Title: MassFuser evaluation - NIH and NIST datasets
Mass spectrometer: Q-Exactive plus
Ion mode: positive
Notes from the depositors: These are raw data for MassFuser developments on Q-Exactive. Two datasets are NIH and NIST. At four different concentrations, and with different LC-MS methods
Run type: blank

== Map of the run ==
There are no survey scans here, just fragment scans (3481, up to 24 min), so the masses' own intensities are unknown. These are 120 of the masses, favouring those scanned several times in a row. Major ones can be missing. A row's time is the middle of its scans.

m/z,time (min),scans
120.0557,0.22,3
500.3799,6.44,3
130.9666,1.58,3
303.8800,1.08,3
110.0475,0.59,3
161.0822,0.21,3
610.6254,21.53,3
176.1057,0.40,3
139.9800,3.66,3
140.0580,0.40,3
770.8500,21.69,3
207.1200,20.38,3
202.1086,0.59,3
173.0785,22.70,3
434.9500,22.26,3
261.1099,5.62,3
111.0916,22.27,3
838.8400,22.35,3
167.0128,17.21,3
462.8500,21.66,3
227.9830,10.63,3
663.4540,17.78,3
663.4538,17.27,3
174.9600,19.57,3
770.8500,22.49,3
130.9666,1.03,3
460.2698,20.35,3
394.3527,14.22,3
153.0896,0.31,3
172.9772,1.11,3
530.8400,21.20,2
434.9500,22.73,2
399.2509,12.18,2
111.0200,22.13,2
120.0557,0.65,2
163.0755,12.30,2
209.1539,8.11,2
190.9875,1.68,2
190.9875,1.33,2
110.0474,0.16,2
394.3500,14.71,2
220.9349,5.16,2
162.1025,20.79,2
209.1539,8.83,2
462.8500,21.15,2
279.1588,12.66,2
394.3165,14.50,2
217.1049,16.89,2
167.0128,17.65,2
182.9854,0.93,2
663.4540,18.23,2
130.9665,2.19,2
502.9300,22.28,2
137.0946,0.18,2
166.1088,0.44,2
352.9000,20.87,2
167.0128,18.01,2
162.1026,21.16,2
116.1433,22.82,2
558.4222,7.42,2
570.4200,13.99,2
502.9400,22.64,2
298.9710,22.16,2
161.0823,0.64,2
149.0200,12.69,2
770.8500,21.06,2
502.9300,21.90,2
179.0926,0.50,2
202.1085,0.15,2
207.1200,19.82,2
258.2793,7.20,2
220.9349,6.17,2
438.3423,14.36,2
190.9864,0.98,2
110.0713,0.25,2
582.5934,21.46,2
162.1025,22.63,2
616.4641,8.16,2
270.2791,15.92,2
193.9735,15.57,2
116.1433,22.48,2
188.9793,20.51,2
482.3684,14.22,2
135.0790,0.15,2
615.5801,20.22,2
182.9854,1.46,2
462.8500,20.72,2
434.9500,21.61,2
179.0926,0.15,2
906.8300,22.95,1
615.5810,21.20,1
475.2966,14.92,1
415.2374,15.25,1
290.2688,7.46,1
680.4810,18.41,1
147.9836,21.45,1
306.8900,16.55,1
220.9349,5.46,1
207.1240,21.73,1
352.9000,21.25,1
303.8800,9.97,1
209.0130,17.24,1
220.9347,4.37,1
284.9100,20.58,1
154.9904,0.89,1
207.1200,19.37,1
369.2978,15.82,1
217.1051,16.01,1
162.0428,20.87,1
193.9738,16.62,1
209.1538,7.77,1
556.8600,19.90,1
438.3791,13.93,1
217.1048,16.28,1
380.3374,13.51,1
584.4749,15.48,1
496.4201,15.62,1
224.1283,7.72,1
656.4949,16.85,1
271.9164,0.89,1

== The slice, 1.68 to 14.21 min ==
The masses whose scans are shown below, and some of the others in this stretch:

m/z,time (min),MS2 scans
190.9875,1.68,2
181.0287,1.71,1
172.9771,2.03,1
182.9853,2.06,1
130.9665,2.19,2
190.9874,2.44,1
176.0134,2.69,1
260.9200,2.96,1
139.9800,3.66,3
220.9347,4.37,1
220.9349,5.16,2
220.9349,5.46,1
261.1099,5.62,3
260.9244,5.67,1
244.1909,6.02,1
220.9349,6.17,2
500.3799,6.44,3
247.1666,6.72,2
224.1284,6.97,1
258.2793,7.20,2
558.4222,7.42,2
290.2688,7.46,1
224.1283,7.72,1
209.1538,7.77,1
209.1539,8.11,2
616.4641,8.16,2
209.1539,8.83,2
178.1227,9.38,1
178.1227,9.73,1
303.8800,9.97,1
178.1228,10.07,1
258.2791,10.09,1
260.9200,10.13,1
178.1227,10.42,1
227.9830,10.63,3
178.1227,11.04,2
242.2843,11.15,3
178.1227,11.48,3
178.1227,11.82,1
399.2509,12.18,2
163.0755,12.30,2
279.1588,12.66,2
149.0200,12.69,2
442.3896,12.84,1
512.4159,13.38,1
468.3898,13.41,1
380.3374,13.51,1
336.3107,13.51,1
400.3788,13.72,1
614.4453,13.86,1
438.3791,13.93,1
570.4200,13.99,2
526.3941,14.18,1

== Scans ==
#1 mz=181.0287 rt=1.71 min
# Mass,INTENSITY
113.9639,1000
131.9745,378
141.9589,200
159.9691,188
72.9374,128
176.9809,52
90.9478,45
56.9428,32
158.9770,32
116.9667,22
Reads as inorganic or metal-containing ion. Estimated probability 0.80.

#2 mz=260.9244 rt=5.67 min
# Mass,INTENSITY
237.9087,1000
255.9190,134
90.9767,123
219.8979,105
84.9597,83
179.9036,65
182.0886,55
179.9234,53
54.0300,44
Reads as inorganic or metal-containing ion. Estimated probability 0.80.

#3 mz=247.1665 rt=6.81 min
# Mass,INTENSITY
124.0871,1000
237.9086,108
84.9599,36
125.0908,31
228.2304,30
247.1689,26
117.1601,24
Composition C12H19N6+; not identified further. Estimated probability 0.97.
Assigned peaks: 247.1689: C12H19N6+ (precursor); 124.0871: C6H10N3+

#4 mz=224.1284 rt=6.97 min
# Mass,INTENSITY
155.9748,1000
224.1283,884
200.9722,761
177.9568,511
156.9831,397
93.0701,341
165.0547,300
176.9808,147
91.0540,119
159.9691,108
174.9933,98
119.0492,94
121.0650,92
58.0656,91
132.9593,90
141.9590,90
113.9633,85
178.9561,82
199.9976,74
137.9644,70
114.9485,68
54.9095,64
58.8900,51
Tentative composition C12H18NO3+. The call may need more than this one scan. Much of the strong signal is not assigned to this ion.

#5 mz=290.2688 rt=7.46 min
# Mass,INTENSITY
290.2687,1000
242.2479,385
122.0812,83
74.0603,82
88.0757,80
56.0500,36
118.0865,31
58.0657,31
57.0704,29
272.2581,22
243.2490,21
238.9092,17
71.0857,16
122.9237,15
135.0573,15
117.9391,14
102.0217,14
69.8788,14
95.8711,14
Ion C16H36NO3+, likely [M+H]+ of C16H35NO3; structure open. Estimated probability 0.89. Likely class: Organonitrogen compounds.
Assigned peaks: 290.2687: C16H36NO3+ (precursor); 272.2581: C16H34NO2+ (loss of H2O); 242.2479: C15H32NO+ (loss of CH4O2); 122.0812: C4H12NO3+; 118.0865: C5H12NO2+; 88.0757: C4H10NO+; 74.0603: C3H8NO+; 71.0857: C5H11+; 58.0657: C3H8N+; 57.0704: C4H9+; 56.0500: C3H6N+
Structure candidates for C16H35NO3 [M+H]+, most likely first: N,N-bis(2-hydroxyethyl)dodecan-1-amine oxide, CCCCCCCCCCCC[N+]([O-])(CCO)CCO: 0.49; other: 0.51

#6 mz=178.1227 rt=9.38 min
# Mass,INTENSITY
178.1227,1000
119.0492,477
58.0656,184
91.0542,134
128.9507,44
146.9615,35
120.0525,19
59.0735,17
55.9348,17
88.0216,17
Composition C11H16NO+; not identified further. Estimated probability 1.00. Likely class: Benzene and substituted derivatives.
Assigned peaks: 178.1227: C11H16NO+ (precursor); 119.0492: C8H7O+ (loss of C3H9N); 91.0542: C7H7+ (loss of C4H9NO); 58.0656: C3H8N+
Structure candidates for C11H16NO [M]+, most likely first: (3-formylphenyl)methyl-trimethylazanium, C[N+](C)(C)Cc1cccc(C=O)c1: 0.18; (2-formylphenyl)methyl-trimethylazanium, C[N+](C)(C)Cc1ccccc1C=O: 0.18; trimethyl(phenacyl)azanium, C[N+](C)(C)CC(=O)c1ccccc1: 0.16; (4-formylphenyl)methyl-trimethylazanium, C[N+](C)(C)Cc1ccc(C=O)cc1: 0.04; other: 0.44

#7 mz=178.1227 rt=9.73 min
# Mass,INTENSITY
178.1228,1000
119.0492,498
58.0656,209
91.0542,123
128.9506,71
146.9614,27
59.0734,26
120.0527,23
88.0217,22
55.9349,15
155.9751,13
Composition C11H16NO+; not identified further. Estimated probability 1.00.
Assigned peaks: 178.1228: C11H16NO+ (precursor); 119.0492: C8H7O+ (loss of C3H9N); 91.0542: C7H7+ (loss of C4H9NO); 58.0656: C3H8N+
Structure candidates for C11H16NO [M]+, most likely first: (3-formylphenyl)methyl-trimethylazanium, C[N+](C)(C)Cc1cccc(C=O)c1: 0.18; (2-formylphenyl)methyl-trimethylazanium, C[N+](C)(C)Cc1ccccc1C=O: 0.18; trimethyl(phenacyl)azanium, C[N+](C)(C)CC(=O)c1ccccc1: 0.16; (4-formylphenyl)methyl-trimethylazanium, C[N+](C)(C)Cc1ccc(C=O)cc1: 0.04; other: 0.44

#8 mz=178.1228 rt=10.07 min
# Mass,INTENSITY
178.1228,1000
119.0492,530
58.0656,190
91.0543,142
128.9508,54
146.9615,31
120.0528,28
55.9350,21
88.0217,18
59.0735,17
Composition C11H16NO+; not identified further. Estimated probability 1.00. Likely class: Benzene and substituted derivatives.
Assigned peaks: 178.1228: C11H16NO+ (precursor); 119.0492: C8H7O+ (loss of C3H9N); 91.0543: C7H7+ (loss of C4H9NO); 58.0656: C3H8N+
Structure candidates for C11H16NO [M]+, most likely first: (3-formylphenyl)methyl-trimethylazanium, C[N+](C)(C)Cc1cccc(C=O)c1: 0.34; (2-formylphenyl)methyl-trimethylazanium, C[N+](C)(C)Cc1ccccc1C=O: 0.27; trimethyl(phenacyl)azanium, C[N+](C)(C)CC(=O)c1ccccc1: 0.16; (4-formylphenyl)methyl-trimethylazanium, C[N+](C)(C)Cc1ccc(C=O)cc1: 0.04; other: 0.19

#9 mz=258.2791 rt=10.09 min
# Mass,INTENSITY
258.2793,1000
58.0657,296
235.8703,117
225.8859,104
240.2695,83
Composition C16H36NO+; not identified further. Estimated probability 0.99.
Assigned peaks: 258.2793: C16H36NO+ (precursor); 240.2695: C16H34N+ (loss of H2O); 58.0657: C3H8N+
Structure candidates for C16H35NO [M+H]+, most likely first: 14-(dimethylamino)tetradecan-2-ol, CC(O)CCCCCCCCCCCCN(C)C: 0.28; 1-(dimethylamino)tetradecan-3-ol, CCCCCCCCCCCC(O)CCN(C)C: 0.07; other: 0.65

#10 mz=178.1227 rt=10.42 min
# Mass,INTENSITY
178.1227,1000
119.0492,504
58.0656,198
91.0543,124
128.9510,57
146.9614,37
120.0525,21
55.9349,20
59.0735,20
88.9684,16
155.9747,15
Composition C11H16NO+; not identified further. Estimated probability 1.00.
Assigned peaks: 178.1227: C11H16NO+ (precursor); 119.0492: C8H7O+ (loss of C3H9N); 91.0543: C7H7+ (loss of C4H9NO); 58.0656: C3H8N+
Structure candidates for C11H16NO [M]+, most likely first: (3-formylphenyl)methyl-trimethylazanium, C[N+](C)(C)Cc1cccc(C=O)c1: 0.34; (2-formylphenyl)methyl-trimethylazanium, C[N+](C)(C)Cc1ccccc1C=O: 0.27; trimethyl(phenacyl)azanium, C[N+](C)(C)CC(=O)c1ccccc1: 0.16; (4-formylphenyl)methyl-trimethylazanium, C[N+](C)(C)Cc1ccc(C=O)cc1: 0.04; other: 0.19

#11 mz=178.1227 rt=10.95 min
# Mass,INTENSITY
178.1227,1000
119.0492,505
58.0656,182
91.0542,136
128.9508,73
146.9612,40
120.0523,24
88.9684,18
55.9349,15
Composition C11H16NO+; not identified further. Estimated probability 1.00.
Assigned peaks: 178.1227: C11H16NO+ (precursor); 119.0492: C8H7O+ (loss of C3H9N); 91.0542: C7H7+ (loss of C4H9NO); 58.0656: C3H8N+
Structure candidates for C11H16NO [M]+, most likely first: (3-formylphenyl)methyl-trimethylazanium, C[N+](C)(C)Cc1cccc(C=O)c1: 0.34; (2-formylphenyl)methyl-trimethylazanium, C[N+](C)(C)Cc1ccccc1C=O: 0.27; trimethyl(phenacyl)azanium, C[N+](C)(C)CC(=O)c1ccccc1: 0.16; (4-formylphenyl)methyl-trimethylazanium, C[N+](C)(C)Cc1ccc(C=O)cc1: 0.04; other: 0.19

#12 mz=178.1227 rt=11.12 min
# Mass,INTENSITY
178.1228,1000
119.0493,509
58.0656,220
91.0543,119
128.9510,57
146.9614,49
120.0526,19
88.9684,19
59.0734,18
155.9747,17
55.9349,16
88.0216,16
Composition C11H16NO+; not identified further. Estimated probability 1.00.
Assigned peaks: 178.1228: C11H16NO+ (precursor); 119.0493: C8H7O+ (loss of C3H9N); 91.0543: C7H7+ (loss of C4H9NO); 58.0656: C3H8N+
Structure candidates for C11H16NO [M]+, most likely first: (3-formylphenyl)methyl-trimethylazanium, C[N+](C)(C)Cc1cccc(C=O)c1: 0.34; (2-formylphenyl)methyl-trimethylazanium, C[N+](C)(C)Cc1ccccc1C=O: 0.27; trimethyl(phenacyl)azanium, C[N+](C)(C)CC(=O)c1ccccc1: 0.16; (4-formylphenyl)methyl-trimethylazanium, C[N+](C)(C)Cc1ccc(C=O)cc1: 0.04; other: 0.19

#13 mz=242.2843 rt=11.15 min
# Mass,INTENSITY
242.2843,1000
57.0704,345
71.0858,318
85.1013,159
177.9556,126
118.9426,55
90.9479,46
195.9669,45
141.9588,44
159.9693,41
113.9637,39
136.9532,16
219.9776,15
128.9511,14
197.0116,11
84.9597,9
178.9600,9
Composition C16H36N+; not identified further. Estimated probability 1.00.
Assigned peaks: 242.2843: C16H36N+ (precursor); 85.1013: C6H13+; 71.0858: C5H11+; 57.0704: C4H9+

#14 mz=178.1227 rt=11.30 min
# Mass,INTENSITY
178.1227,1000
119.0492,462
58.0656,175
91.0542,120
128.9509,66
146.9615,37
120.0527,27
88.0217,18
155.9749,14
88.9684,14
Composition C11H16NO+; not identified further. Estimated probability 1.00.
Assigned peaks: 178.1227: C11H16NO+ (precursor); 119.0492: C8H7O+ (loss of C3H9N); 91.0542: C7H7+ (loss of C4H9NO); 58.0656: C3H8N+
Structure candidates for C11H16NO [M]+, most likely first: (3-formylphenyl)methyl-trimethylazanium, C[N+](C)(C)Cc1cccc(C=O)c1: 0.18; (2-formylphenyl)methyl-trimethylazanium, C[N+](C)(C)Cc1ccccc1C=O: 0.18; trimethyl(phenacyl)azanium, C[N+](C)(C)CC(=O)c1ccccc1: 0.16; (4-formylphenyl)methyl-trimethylazanium, C[N+](C)(C)Cc1ccc(C=O)cc1: 0.04; other: 0.44

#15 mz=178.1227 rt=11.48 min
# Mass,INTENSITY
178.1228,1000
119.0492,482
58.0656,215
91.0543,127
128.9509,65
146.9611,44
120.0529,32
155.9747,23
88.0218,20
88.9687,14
Composition C11H16NO+; not identified further. Estimated probability 1.00. Likely class: Benzene and substituted derivatives.
Assigned peaks: 178.1228: C11H16NO+ (precursor); 119.0492: C8H7O+ (loss of C3H9N); 91.0543: C7H7+ (loss of C4H9NO); 58.0656: C3H8N+
Structure candidates for C11H16NO [M]+, most likely first: (3-formylphenyl)methyl-trimethylazanium, C[N+](C)(C)Cc1cccc(C=O)c1: 0.34; (2-formylphenyl)methyl-trimethylazanium, C[N+](C)(C)Cc1ccccc1C=O: 0.27; trimethyl(phenacyl)azanium, C[N+](C)(C)CC(=O)c1ccccc1: 0.16; (4-formylphenyl)methyl-trimethylazanium, C[N+](C)(C)Cc1ccc(C=O)cc1: 0.04; other: 0.19

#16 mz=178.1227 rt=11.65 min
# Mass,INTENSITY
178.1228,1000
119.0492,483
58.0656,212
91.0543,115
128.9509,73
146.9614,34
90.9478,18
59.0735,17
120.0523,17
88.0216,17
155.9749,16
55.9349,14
Composition C11H16NO+; not identified further. Estimated probability 1.00.
Assigned peaks: 178.1228: C11H16NO+ (precursor); 119.0492: C8H7O+ (loss of C3H9N); 91.0543: C7H7+ (loss of C4H9NO); 58.0656: C3H8N+
Structure candidates for C11H16NO [M]+, most likely first: (3-formylphenyl)methyl-trimethylazanium, C[N+](C)(C)Cc1cccc(C=O)c1: 0.18; (2-formylphenyl)methyl-trimethylazanium, C[N+](C)(C)Cc1ccccc1C=O: 0.18; trimethyl(phenacyl)azanium, C[N+](C)(C)CC(=O)c1ccccc1: 0.16; (4-formylphenyl)methyl-trimethylazanium, C[N+](C)(C)Cc1ccc(C=O)cc1: 0.04; other: 0.44

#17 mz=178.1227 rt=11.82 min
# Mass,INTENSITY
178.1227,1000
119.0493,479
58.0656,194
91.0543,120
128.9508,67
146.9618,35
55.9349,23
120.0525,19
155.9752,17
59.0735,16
Composition C11H16NO+; not identified further. Estimated probability 1.00.
Assigned peaks: 178.1227: C11H16NO+ (precursor); 119.0493: C8H7O+ (loss of C3H9N); 91.0543: C7H7+ (loss of C4H9NO); 58.0656: C3H8N+
Structure candidates for C11H16NO [M]+, most likely first: (3-formylphenyl)methyl-trimethylazanium, C[N+](C)(C)Cc1cccc(C=O)c1: 0.34; (2-formylphenyl)methyl-trimethylazanium, C[N+](C)(C)Cc1ccccc1C=O: 0.27; trimethyl(phenacyl)azanium, C[N+](C)(C)CC(=O)c1ccccc1: 0.16; (4-formylphenyl)methyl-trimethylazanium, C[N+](C)(C)Cc1ccc(C=O)cc1: 0.04; other: 0.19

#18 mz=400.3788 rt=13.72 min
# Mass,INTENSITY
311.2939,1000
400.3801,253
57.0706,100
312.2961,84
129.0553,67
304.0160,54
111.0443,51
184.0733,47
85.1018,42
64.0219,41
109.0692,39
Composition C24H50NO3+; not identified further. Estimated probability 0.98.
Assigned peaks: 400.3801: C24H50NO3+ (precursor); 311.2939: C20H39O2+ (loss of C4H11NO); 129.0553: C6H9O3+; 111.0443: C6H7O2+; 85.1018: C6H13+; 57.0706: C4H9+
Structure candidates for C24H50NO3 [M]+, most likely first: 2-hydroxyethyl-dimethyl-(2-octadecanoyloxyethyl)azanium, CCCCCCCCCCCCCCCCCC(=O)OCC[N+](C)(C)CCO: 0.42; other: 0.58

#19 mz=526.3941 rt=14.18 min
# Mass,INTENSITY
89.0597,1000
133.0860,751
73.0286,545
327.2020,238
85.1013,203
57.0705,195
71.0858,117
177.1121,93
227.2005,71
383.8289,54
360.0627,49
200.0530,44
Ion C26H56NO9+, likely [M+NH4]+ of C26H52O9; structure open. Estimated probability 0.96.
Assigned peaks: 327.2020: C14H31O8+; 227.2005: C14H27O2+; 177.1121: C8H17O4+; 133.0860: C6H13O3+; 89.0597: C4H9O2+; 85.1013: C6H13+; 73.0286: C3H5O2+; 71.0858: C5H11+; 57.0705: C4H9+
Structure candidates for C26H52O9 [M+NH4]+, most likely first: CCCCCCCCCCCOCCOCCOCCOCCOCCOCCOCCOC=O (in silico): 0.09; CCCCCCCCCCCC(=O)OCCOCCOCCOCCOCCOCCOCCO: 0.06; other: 0.85

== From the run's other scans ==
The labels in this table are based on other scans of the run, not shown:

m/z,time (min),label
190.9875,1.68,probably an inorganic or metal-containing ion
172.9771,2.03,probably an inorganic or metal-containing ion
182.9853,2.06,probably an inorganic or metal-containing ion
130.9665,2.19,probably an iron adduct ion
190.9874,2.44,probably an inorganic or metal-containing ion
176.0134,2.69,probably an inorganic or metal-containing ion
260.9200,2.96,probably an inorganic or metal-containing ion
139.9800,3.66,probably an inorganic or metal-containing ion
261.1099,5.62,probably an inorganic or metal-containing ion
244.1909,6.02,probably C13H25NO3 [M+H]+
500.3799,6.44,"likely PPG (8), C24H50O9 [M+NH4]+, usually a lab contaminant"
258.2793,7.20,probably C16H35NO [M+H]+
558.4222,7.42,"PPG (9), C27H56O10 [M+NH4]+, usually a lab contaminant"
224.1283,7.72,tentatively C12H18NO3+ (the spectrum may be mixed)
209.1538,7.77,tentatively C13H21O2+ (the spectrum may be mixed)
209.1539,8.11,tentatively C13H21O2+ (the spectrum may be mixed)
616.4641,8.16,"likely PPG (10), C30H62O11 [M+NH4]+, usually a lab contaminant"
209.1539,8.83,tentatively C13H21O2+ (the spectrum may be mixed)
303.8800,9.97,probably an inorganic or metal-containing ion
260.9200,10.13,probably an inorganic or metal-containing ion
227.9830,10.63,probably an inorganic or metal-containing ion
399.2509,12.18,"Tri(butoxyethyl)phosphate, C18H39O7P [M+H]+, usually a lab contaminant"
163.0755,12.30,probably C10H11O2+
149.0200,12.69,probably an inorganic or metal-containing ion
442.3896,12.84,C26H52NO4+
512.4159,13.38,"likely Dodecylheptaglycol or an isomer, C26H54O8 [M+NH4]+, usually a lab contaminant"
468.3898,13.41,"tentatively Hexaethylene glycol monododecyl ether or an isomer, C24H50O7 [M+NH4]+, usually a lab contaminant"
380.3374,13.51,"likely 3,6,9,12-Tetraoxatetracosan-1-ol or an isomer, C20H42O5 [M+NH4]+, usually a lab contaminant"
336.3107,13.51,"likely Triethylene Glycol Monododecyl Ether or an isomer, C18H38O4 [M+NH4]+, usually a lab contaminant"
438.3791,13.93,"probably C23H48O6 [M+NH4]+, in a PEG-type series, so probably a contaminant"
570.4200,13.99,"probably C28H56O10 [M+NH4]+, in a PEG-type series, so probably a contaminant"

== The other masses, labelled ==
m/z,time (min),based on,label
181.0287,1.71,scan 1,probably an inorganic or metal-containing ion
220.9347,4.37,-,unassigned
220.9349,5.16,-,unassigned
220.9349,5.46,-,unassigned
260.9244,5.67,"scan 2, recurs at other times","probably an inorganic or metal-containing ion (perhaps background, or a peak's tail)"
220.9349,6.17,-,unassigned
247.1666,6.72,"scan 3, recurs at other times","C12H19N6+ (perhaps background, or a peak's tail)"
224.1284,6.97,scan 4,tentatively C12H18NO3+ (the spectrum may be mixed)
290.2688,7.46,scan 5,probably C16H35NO3 [M+H]+
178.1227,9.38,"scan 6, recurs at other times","C11H16NO+ (perhaps background, or a peak's tail)"
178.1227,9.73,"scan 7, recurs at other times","C11H16NO+ (perhaps background, or a peak's tail)"
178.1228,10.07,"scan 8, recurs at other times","C11H16NO+ (perhaps background, or a peak's tail)"
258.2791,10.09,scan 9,C16H36NO+
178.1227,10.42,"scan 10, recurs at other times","C11H16NO+ (perhaps background, or a peak's tail)"
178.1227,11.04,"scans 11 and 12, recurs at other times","C11H16NO+ (perhaps background, or a peak's tail)"
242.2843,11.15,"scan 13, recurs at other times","C16H36N+ (perhaps background, or a peak's tail)"
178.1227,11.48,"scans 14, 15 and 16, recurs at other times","C11H16NO+ (perhaps background, or a peak's tail)"
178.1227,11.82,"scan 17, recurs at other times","C11H16NO+ (perhaps background, or a peak's tail)"
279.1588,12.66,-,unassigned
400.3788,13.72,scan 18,C24H50NO3+
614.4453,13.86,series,"likely a PEG-type polymer or detergent, in a series with steps of C2H4O"
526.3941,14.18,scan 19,"probably C26H52O9 [M+NH4]+, in a PEG-type series, so probably a contaminant"